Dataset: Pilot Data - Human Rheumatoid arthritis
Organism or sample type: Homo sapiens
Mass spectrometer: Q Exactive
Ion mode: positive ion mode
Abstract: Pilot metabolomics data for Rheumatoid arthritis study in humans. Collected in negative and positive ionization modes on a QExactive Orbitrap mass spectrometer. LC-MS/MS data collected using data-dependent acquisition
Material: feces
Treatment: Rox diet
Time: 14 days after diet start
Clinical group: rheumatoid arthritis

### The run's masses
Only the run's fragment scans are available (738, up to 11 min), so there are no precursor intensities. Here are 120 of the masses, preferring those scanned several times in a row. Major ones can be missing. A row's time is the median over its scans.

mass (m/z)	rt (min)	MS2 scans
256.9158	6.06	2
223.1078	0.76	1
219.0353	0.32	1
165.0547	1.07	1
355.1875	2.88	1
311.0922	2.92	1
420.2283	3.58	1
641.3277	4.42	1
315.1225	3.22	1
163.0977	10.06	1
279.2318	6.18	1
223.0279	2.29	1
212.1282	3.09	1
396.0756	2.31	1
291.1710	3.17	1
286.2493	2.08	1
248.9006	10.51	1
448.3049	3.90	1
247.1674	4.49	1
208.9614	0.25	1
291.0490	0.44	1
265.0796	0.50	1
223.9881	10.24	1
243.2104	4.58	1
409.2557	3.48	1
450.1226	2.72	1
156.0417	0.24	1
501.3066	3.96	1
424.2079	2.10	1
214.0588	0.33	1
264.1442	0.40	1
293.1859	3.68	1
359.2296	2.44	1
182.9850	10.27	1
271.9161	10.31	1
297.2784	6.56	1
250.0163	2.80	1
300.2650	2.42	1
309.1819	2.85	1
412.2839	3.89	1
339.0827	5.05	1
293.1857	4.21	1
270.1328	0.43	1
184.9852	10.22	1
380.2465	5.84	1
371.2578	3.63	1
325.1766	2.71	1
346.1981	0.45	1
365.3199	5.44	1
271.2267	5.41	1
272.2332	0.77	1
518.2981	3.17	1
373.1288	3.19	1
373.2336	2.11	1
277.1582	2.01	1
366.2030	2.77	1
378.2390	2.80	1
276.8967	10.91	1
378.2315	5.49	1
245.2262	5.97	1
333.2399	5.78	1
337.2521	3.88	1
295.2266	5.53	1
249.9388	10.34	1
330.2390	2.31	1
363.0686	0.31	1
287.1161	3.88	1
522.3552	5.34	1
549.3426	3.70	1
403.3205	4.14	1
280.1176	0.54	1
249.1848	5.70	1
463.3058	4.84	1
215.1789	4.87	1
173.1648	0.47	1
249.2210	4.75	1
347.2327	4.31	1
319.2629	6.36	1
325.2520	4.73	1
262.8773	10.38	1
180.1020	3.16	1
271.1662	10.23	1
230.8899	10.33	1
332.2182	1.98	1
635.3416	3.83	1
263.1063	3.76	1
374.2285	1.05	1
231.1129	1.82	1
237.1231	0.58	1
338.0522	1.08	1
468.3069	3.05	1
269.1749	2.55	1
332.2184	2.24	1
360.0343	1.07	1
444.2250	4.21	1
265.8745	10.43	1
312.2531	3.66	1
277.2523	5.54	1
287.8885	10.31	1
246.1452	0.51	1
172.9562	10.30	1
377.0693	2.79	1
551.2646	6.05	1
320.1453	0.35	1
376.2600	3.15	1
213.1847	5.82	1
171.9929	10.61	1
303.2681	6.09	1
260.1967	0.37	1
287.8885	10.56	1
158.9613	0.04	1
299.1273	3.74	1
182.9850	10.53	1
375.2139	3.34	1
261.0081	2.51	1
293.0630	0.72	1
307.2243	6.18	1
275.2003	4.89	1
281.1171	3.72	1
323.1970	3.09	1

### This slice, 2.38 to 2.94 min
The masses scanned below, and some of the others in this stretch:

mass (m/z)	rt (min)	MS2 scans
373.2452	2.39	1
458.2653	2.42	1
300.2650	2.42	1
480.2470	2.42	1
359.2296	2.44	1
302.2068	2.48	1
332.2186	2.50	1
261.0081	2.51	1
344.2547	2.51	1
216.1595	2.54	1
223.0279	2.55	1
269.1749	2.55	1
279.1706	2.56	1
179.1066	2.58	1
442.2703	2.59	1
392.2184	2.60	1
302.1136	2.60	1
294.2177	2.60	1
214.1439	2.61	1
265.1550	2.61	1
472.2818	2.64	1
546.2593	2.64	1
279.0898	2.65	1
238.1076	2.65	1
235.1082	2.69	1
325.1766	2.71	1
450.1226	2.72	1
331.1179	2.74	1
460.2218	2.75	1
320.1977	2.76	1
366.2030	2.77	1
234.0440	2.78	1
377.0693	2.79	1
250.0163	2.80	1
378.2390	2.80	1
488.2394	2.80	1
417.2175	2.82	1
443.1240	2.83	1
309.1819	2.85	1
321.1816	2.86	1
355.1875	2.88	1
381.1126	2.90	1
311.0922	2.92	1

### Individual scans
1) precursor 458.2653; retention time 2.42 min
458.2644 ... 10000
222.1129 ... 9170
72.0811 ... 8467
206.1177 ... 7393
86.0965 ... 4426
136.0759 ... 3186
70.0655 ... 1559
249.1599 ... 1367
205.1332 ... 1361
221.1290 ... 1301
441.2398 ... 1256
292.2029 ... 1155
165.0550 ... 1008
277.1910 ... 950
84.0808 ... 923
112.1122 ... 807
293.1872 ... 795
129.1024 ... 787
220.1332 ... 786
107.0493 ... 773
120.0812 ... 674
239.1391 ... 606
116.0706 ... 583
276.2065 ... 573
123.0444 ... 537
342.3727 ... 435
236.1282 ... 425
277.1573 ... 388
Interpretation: Ion C25H36N3O5+, likely [M+H]+ of C25H35N3O5; structure open. Estimated probability 0.96. Class: Phenols.
Ranked candidates for C25H35N3O5 [M+H]+: NCCCCN(CCCNC(=O)CCc1ccc(O)cc1)C(=O)CCc1ccc(O)c(O)c1 (in silico), p=0.10; NCCCCN(CCCNC(=O)CCc1ccc(O)c(O)c1)C(=O)CCc1ccc(O)cc1 (in silico), p=0.06; other, p=0.84
Assigned peaks: 458.2644 C25H36N3O5+ (precursor); 441.2398 C25H33N2O5+ loss of NH3; 292.2029 C16H26N3O2+ loss of C9H10O3; 277.1910 C16H25N2O2+ loss of C9H11NO3; 276.2065 C16H26N3O+ loss of C9H10O4; 249.1599 C14H21N2O2+; 239.1391 C12H19N2O3+; 236.1282 C13H18NO3+; 222.1129 C12H16NO3+; 221.1290 C12H17N2O2+; 220.1332 C13H18NO2+; 206.1177 C12H16NO2+; 205.1332 C12H17N2O+; 165.0550 C9H9O3+; 136.0759 C8H10NO+; 129.1024 C6H13N2O+; 123.0444 C7H7O2+; 120.0812 C8H10N+; 116.0706 C5H10NO2+; 112.1122 C7H14N+; 107.0493 C7H7O+; 86.0965 C5H12N+; 84.0808 C5H10N+; 72.0811 C4H10N+; 70.0655 C4H8N+

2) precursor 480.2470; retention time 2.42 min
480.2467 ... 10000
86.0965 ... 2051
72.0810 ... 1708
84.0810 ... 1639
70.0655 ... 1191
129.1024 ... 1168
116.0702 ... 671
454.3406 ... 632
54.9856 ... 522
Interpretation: Elutes with scan 1, and the two masses fit one molecule, C25H35N3O5, as [M+H]+ there and [M+Na]+ here. So this ion is probably C25H35N3NaO5+.
Assigned peaks: 480.2467 C25H35N3NaO5+ (precursor); 129.1024 C6H13N2O+; 116.0702 C5H10NO2+; 86.0965 C5H12N+; 84.0810 C5H10N+; 72.0810 C4H10N+; 70.0655 C4H8N+

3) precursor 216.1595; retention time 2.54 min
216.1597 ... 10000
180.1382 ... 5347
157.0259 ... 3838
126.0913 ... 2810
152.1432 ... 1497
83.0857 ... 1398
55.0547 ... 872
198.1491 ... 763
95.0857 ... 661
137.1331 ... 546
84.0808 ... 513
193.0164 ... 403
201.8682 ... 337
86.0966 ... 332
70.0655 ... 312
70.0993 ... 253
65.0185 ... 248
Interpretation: Composition C11H22NO3+; not identified further. Estimated probability 1.00.
Assigned peaks: 216.1597 C11H22NO3+ (precursor); 198.1491 C11H20NO2+ loss of H2O; 180.1382 C11H18NO+ loss of 2 H2O; 152.1432 C10H18N+ loss of CH2O2 + H2O; 137.1331 C10H17+ loss of CH5NO3; 126.0913 C7H12NO+ loss of C4H10O2; 95.0857 C7H11+ loss of C4H11NO3; 86.0966 C5H12N+ loss of C6H10O3; 84.0808 C5H10N+ loss of C6H12O3; 83.0857 C6H11+ loss of C5H11NO3; 70.0655 C4H8N+ loss of C7H14O3; 55.0547 C4H7+ loss of C7H15NO3

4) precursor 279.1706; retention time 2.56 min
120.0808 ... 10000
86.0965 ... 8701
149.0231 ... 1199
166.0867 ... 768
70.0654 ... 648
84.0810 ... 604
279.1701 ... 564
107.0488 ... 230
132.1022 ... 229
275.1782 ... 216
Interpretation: C15H22N2O3, seen as [M+H]+. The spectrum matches H-Leu-Phe-OH, CC(C)CC(N)C(=O)NC(Cc1ccccc1)C(=O)O (MSI level 2). Ambiguous: H-Phe-Leu-OH (CC(C)CC(NC(=O)C(N)Cc1ccccc1)C(=O)O) fits too. (Carboxylic acids and derivatives).
Assigned peaks: 279.1701 C15H23N2O3+ (precursor); 166.0867 C9H12NO2+ loss of C6H11NO; 149.0231 C8H5O3+ loss of C7H18N2; 132.1022 C6H14NO2+ loss of C9H9NO; 120.0808 C8H10N+ loss of C7H13NO3; 86.0965 C5H12N+ loss of C10H11NO3; 84.0810 C5H10N+ loss of C10H13NO3; 70.0654 C4H8N+

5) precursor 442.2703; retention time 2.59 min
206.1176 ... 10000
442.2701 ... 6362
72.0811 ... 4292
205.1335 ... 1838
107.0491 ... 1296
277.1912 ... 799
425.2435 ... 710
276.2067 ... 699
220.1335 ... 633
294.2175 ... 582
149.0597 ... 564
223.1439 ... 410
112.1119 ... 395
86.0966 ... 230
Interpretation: Ion C25H36N3O4+, likely [M+H]+ of C25H35N3O4; structure open. Estimated probability 0.97. Class: Phenols.
Ranked candidates for C25H35N3O4 [M+H]+: NCCCCN(CCCNC(=O)CCc1ccc(O)cc1)C(=O)CCc1ccc(O)cc1 (in silico), p=0.17; O=C(CCc1ccc(O)cc1)NCCCCNCCCNC(=O)CCc1ccc(O)cc1 (in silico), p=0.03; other, p=0.80
Assigned peaks: 442.2701 C25H36N3O4+ (precursor); 425.2435 C25H33N2O4+ loss of NH3; 294.2175 C16H28N3O2+ loss of C9H8O2; 277.1912 C16H25N2O2+ loss of C9H11NO2; 276.2067 C16H26N3O+ loss of C9H10O3; 223.1439 C12H19N2O2+; 220.1335 C13H18NO2+; 206.1176 C12H16NO2+; 205.1335 C12H17N2O+; 149.0597 C9H9O2+; 107.0491 C7H7O+; 72.0811 C4H10N+

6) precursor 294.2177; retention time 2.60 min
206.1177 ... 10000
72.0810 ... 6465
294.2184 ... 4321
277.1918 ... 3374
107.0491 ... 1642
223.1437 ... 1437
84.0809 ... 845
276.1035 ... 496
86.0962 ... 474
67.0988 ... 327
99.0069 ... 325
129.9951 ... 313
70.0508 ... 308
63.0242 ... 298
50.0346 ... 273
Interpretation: Ion C16H28N3O2+, likely [M+H]+ of C16H27N3O2; structure open. Estimated probability 0.99. Class: Phenols.
Ranked candidates for C16H27N3O2 [M+H]+: NCCCCNCCCNC(=O)CCc1ccc(O)cc1 (in silico), p=0.19; NCCCNCCCCNC(=O)CCc1ccc(O)cc1 (in silico), p=0.05; other, p=0.76
Assigned peaks: 294.2184 C16H28N3O2+ (precursor); 277.1918 C16H25N2O2+ loss of NH3; 223.1437 C12H19N2O2+ loss of C4H9N; 206.1177 C12H16NO2+ loss of C4H12N2; 107.0491 C7H7O+ loss of C9H21N3O; 86.0962 C5H12N+; 84.0809 C5H10N+; 72.0810 C4H10N+

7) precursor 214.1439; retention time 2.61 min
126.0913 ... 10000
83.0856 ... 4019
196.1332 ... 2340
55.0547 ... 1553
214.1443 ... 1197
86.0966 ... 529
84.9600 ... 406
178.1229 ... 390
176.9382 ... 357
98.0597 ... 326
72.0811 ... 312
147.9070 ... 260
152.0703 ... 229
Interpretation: Composition C11H20NO3+; not identified further. Estimated probability 1.00.
Assigned peaks: 214.1443 C11H20NO3+ (precursor); 196.1332 C11H18NO2+ loss of H2O; 126.0913 C7H12NO+ loss of C4H8O2; 86.0966 C5H12N+ loss of C6H8O3; 83.0856 C6H11+ loss of C5H9NO3; 55.0547 C4H7+ loss of C7H13NO3

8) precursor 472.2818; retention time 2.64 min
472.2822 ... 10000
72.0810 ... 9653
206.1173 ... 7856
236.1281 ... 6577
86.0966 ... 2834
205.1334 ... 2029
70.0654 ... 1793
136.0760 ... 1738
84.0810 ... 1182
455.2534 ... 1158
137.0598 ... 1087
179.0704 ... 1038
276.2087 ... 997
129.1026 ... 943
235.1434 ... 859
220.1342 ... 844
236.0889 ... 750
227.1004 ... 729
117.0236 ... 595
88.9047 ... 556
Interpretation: Low-mass fragments fit 137.0598 C8H9O2+, 136.0760 C8H10NO+, 129.1026 C6H13N2O+, 86.0966 C5H12N+, 84.0810 C5H10N+, 72.0810 C4H10N+, 70.0654 C4H8N+. Possible markers: 136.0760 (tyrosine immonium), 86.0966 (leucine or isoleucine immonium), 70.0654 (proline immonium). Candidate ion formulas, none certain: C26H38N3O5+, score 0.21.

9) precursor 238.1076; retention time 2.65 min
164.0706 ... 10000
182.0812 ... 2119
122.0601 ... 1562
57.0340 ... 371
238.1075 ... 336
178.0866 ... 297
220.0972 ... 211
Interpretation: Ion C12H16NO4+, likely [M+H]+ of C12H15NO4; structure open. Estimated probability 0.95. Class: Phenylpropanoic acids.
Ranked candidates for C12H15NO4 [M+H]+: CCC(=O)Nc1cc(CCC(=O)O)ccc1O (in silico), p=0.11; other, p=0.89
Assigned peaks: 238.1075 C12H16NO4+ (precursor); 182.0812 C9H12NO3+ loss of C3H4O; 164.0706 C9H10NO2+ loss of C3H6O2; 122.0601 C7H8NO+ loss of C5H8O3

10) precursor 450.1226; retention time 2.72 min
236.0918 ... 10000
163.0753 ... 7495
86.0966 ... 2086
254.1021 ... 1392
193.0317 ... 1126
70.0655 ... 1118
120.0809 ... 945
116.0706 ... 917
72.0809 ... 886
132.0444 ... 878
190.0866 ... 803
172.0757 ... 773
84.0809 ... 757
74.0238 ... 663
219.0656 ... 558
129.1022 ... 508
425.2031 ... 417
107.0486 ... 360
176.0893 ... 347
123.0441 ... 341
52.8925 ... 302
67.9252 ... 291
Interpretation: Low-mass fragments fit 129.1022 C6H13N2O+, 120.0809 C8H10N+, 116.0706 C5H10NO2+, 86.0966 C5H12N+, 84.0809 C5H10N+, 74.0238 C2H4NO2+, 72.0809 C4H10N+, 70.0655 C4H8N+. Possible markers: 86.0966 (leucine or isoleucine immonium).

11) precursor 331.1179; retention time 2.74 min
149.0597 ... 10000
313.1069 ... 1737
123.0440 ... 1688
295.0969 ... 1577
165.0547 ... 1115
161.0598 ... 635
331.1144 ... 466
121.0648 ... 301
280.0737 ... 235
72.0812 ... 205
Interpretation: Ion C18H19O6+, likely [M+H]+ of C18H18O6; structure open. Estimated probability 0.99. Class: Furanoid lignans.
Ranked candidates for C18H18O6 [M+H]+: 3,4-bis[(3,4-dihydroxyphenyl)methyl]oxolan-2-one, O=C1OCC(Cc2ccc(O)c(O)c2)C1Cc1ccc(O)c(O)c1, p=0.13; O=C1OCC(Cc2cc(O)cc(O)c2)C1Cc1cc(O)cc(O)c1 (in silico), p=0.06; other, p=0.81
Assigned peaks: 331.1144 C18H19O6+ (precursor); 313.1069 C18H17O5+ loss of H2O; 295.0969 C18H15O4+ loss of 2 H2O; 165.0547 C9H9O3+ loss of C9H10O3; 161.0598 C10H9O2+ loss of C8H10O4; 149.0597 C9H9O2+ loss of C9H10O4; 123.0440 C7H7O2+

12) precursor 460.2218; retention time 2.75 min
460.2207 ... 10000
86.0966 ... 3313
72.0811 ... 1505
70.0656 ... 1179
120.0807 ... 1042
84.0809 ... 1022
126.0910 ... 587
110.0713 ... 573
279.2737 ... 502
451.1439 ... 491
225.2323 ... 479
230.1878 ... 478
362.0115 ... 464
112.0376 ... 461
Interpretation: Low-mass fragments fit 126.0910 C7H12NO+, 120.0807 C8H10N+, 110.0713 C5H8N3+, 86.0966 C5H12N+, 84.0809 C5H10N+, 72.0811 C4H10N+, 70.0656 C4H8N+. Possible markers: 120.0807 (phenylalanine immonium), 110.0713 (histidine immonium), 86.0966 (leucine or isoleucine immonium). Candidate ion formulas, none certain: C19H34N5O6S+, score 0.09.

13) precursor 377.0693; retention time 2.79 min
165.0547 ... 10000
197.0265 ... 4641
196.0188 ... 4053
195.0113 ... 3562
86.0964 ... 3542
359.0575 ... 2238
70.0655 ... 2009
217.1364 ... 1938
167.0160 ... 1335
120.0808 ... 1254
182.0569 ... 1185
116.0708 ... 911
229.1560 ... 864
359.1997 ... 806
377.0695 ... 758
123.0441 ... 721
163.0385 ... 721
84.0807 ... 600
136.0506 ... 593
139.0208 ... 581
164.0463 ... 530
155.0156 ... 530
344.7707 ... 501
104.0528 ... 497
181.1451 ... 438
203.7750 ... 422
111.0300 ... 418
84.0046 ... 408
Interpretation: Low-mass fragments fit 123.0441 C7H7O2+, 120.0808 C8H10N+, 116.0708 C5H10NO2+, 86.0964 C5H12N+, 84.0807 C5H10N+, 70.0655 C4H8N+. Possible markers: 86.0964 (leucine or isoleucine immonium), 70.0655 (proline immonium).

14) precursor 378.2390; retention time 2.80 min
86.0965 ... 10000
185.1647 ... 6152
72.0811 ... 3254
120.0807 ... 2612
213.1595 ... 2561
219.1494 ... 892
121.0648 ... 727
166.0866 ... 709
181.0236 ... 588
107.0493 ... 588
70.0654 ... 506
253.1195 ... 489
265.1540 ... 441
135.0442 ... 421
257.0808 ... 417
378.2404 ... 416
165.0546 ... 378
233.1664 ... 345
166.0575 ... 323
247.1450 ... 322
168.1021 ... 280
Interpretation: Ion C20H32N3O4+, likely [M+H]+ of C20H31N3O4; structure open. Estimated probability 0.97. Class: Polypeptides.
Ranked candidates for C20H31N3O4 [M+H]+: Ile-Val-Phe, CCC(C)C(N)C(=O)NC(C(=O)NC(Cc1ccccc1)C(=O)O)C(C)C, p=0.44; Leu-Val-Phe, CC(C)CC(N)C(=O)NC(C(=O)NC(Cc1ccccc1)C(=O)O)C(C)C, p=0.04; Val-Ile-Phe, CCC(C)C(NC(=O)C(N)C(C)C)C(=O)NC(Cc1ccccc1)C(=O)O, p=0.03; other, p=0.49
Assigned peaks: 378.2404 C20H32N3O4+ (precursor); 265.1540 C14H21N2O3+ loss of C6H11NO; 219.1494 C13H19N2O+ loss of C7H13NO3; 213.1595 C11H21N2O2+ loss of C9H11NO2; 185.1647 C10H21N2O+ loss of C10H11NO3; 181.0236 C7H5N2O4+ loss of C13H27N; 166.0866 C9H12NO2+; 135.0442 C8H7O2+; 121.0648 C8H9O+; 120.0807 C8H10N+; 107.0493 C7H7O+; 86.0965 C5H12N+; 72.0811 C4H10N+; 70.0654 C4H8N+

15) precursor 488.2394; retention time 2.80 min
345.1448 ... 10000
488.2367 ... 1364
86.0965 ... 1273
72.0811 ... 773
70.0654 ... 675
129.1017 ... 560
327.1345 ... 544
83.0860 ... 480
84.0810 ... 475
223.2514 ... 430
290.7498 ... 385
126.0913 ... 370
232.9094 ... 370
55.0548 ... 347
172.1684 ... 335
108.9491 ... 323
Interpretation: Best ion formula, uncertain: C25H34N3O7+. This ion alone may not settle the call. Estimated probability 0.62.
Assigned peaks: 488.2367 C25H34N3O7+ (precursor); 345.1448 C18H21N2O5+ loss of C7H13NO2; 327.1345 C18H19N2O4+ loss of C7H15NO3; 129.1017 C6H13N2O+; 86.0965 C5H12N+; 84.0810 C5H10N+; 83.0860 C6H11+; 72.0811 C4H10N+; 70.0654 C4H8N+

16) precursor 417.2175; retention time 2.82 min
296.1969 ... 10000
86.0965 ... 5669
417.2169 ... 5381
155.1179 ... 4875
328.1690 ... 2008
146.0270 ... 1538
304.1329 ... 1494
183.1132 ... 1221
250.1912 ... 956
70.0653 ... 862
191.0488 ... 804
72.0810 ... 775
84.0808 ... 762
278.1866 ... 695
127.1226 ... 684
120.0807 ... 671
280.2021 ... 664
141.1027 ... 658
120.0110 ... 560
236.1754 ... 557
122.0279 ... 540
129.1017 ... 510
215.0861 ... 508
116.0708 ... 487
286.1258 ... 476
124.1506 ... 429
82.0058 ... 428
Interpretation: Composition C18H33N4O5S+; not identified further. Estimated probability 0.99.
Assigned peaks: 417.2169 C18H33N4O5S+ (precursor); 328.1690 C15H26N3O3S+ loss of C3H7NO2; 304.1329 C12H22N3O4S+ loss of C6H11NO; 296.1969 C15H26N3O3+ loss of C3H7NO2S; 286.1258 C17H20NOS+; 280.2021 C15H26N3O2+ loss of C3H7NO3S; 278.1866 C15H24N3O2+ loss of C3H9NO3S; 250.1912 C14H24N3O+ loss of C4H9NO4S; 236.1754 C13H22N3O+ loss of C5H11NO4S; 183.1132 C9H15N2O2+; 155.1179 C8H15N2O+; 146.0270 C5H8NO2S+; 141.1027 C7H13N2O+; 129.1017 C6H13N2O+; 127.1226 C7H15N2+; 122.0279 C3H8NO2S+; 120.0807 C8H10N+; 120.0110 C3H6NO2S+; 116.0708 C5H10NO2+; 86.0965 C5H12N+; 84.0808 C5H10N+; 72.0810 C4H10N+; 70.0653 C4H8N+

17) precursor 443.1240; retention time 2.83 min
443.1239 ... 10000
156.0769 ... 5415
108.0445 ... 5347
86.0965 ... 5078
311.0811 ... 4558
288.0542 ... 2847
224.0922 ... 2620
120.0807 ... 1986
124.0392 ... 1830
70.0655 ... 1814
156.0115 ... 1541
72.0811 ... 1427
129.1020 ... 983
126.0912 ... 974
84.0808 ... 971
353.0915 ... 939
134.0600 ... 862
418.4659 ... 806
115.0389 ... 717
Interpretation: Precursor loses C5H8O4 to 311.0811. Low-mass fragments fit 156.0769 C6H10N3O2+, 129.1020 C6H13N2O+, 126.0912 C7H12NO+, 124.0392 C6H6NO2+, 120.0807 C8H10N+, 115.0389 C5H7O3+, 108.0445 C6H6NO+, 86.0965 C5H12N+, 84.0808 C5H10N+, 72.0811 C4H10N+, 70.0655 C4H8N+. Possible markers: 120.0807 (phenylalanine immonium), 86.0965 (leucine or isoleucine immonium), 84.0808 (lysine or pipecolate immonium).

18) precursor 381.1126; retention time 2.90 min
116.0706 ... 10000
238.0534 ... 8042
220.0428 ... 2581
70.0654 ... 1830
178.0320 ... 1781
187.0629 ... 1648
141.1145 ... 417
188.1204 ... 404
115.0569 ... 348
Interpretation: Ion C17H21N2O6S+, likely [M+H]+ of C17H20N2O6S; structure open. Estimated probability 0.89. Class: Carboxylic acids and derivatives.
Assigned peaks: 238.0534 C11H12NO3S+ loss of C6H9NO3; 220.0428 C11H10NO2S+ loss of C6H11NO4; 187.0629 C11H9NO2+•; 178.0320 C9H8NOS+; 116.0706 C5H10NO2+; 70.0654 C4H8N+

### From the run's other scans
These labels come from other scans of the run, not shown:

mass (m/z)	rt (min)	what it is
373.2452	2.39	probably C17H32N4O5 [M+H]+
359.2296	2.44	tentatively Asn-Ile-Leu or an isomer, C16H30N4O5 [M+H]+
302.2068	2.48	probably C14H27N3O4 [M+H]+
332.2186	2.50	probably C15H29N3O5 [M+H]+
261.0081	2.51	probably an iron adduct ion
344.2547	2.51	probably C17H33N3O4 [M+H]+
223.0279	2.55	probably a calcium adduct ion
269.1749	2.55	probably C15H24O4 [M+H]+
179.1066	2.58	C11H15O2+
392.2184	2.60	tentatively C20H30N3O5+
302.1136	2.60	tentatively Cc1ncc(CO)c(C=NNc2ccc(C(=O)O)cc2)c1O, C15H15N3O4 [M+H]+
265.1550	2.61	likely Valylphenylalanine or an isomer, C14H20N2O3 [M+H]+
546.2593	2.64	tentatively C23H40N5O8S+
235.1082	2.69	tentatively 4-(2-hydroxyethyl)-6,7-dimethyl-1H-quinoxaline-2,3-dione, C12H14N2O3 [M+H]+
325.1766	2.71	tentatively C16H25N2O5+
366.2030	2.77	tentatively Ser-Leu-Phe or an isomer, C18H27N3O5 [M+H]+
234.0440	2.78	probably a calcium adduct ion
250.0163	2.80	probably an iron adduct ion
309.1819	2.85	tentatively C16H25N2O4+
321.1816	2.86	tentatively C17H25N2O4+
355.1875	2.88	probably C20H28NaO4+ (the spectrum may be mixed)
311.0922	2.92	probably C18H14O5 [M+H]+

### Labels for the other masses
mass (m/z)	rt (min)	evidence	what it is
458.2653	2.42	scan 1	probably C25H35N3O5 [M+H]+
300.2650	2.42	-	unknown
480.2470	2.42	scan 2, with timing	probably [M+Na]+ of the molecule that gives 458.2653 (C25H35N3O5)
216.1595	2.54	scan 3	C11H22NO3+
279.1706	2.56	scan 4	putatively H-Leu-Phe-OH or an isomer, C15H22N2O3 [M+H]+
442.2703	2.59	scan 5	probably C25H35N3O4 [M+H]+
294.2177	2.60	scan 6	probably C16H27N3O2 [M+H]+
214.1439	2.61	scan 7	C11H20NO3+
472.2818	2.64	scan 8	unknown
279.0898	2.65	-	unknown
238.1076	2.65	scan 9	probably C12H15NO4 [M+H]+
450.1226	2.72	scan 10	unknown
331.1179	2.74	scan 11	probably C18H18O6 [M+H]+
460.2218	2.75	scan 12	unknown
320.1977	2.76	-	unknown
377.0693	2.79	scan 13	unknown
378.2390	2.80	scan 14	probably C20H31N3O4 [M+H]+
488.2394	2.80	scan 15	tentatively C25H34N3O7+
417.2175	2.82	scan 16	C18H33N4O5S+
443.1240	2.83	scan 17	unknown
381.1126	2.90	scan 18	probably C17H20N2O6S [M+H]+

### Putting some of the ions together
- At 2.42 min, 2 masses probably come from one molecule, C25H35N3O5: 458.2653 [M+H]+ and 480.2470 [M+Na]+.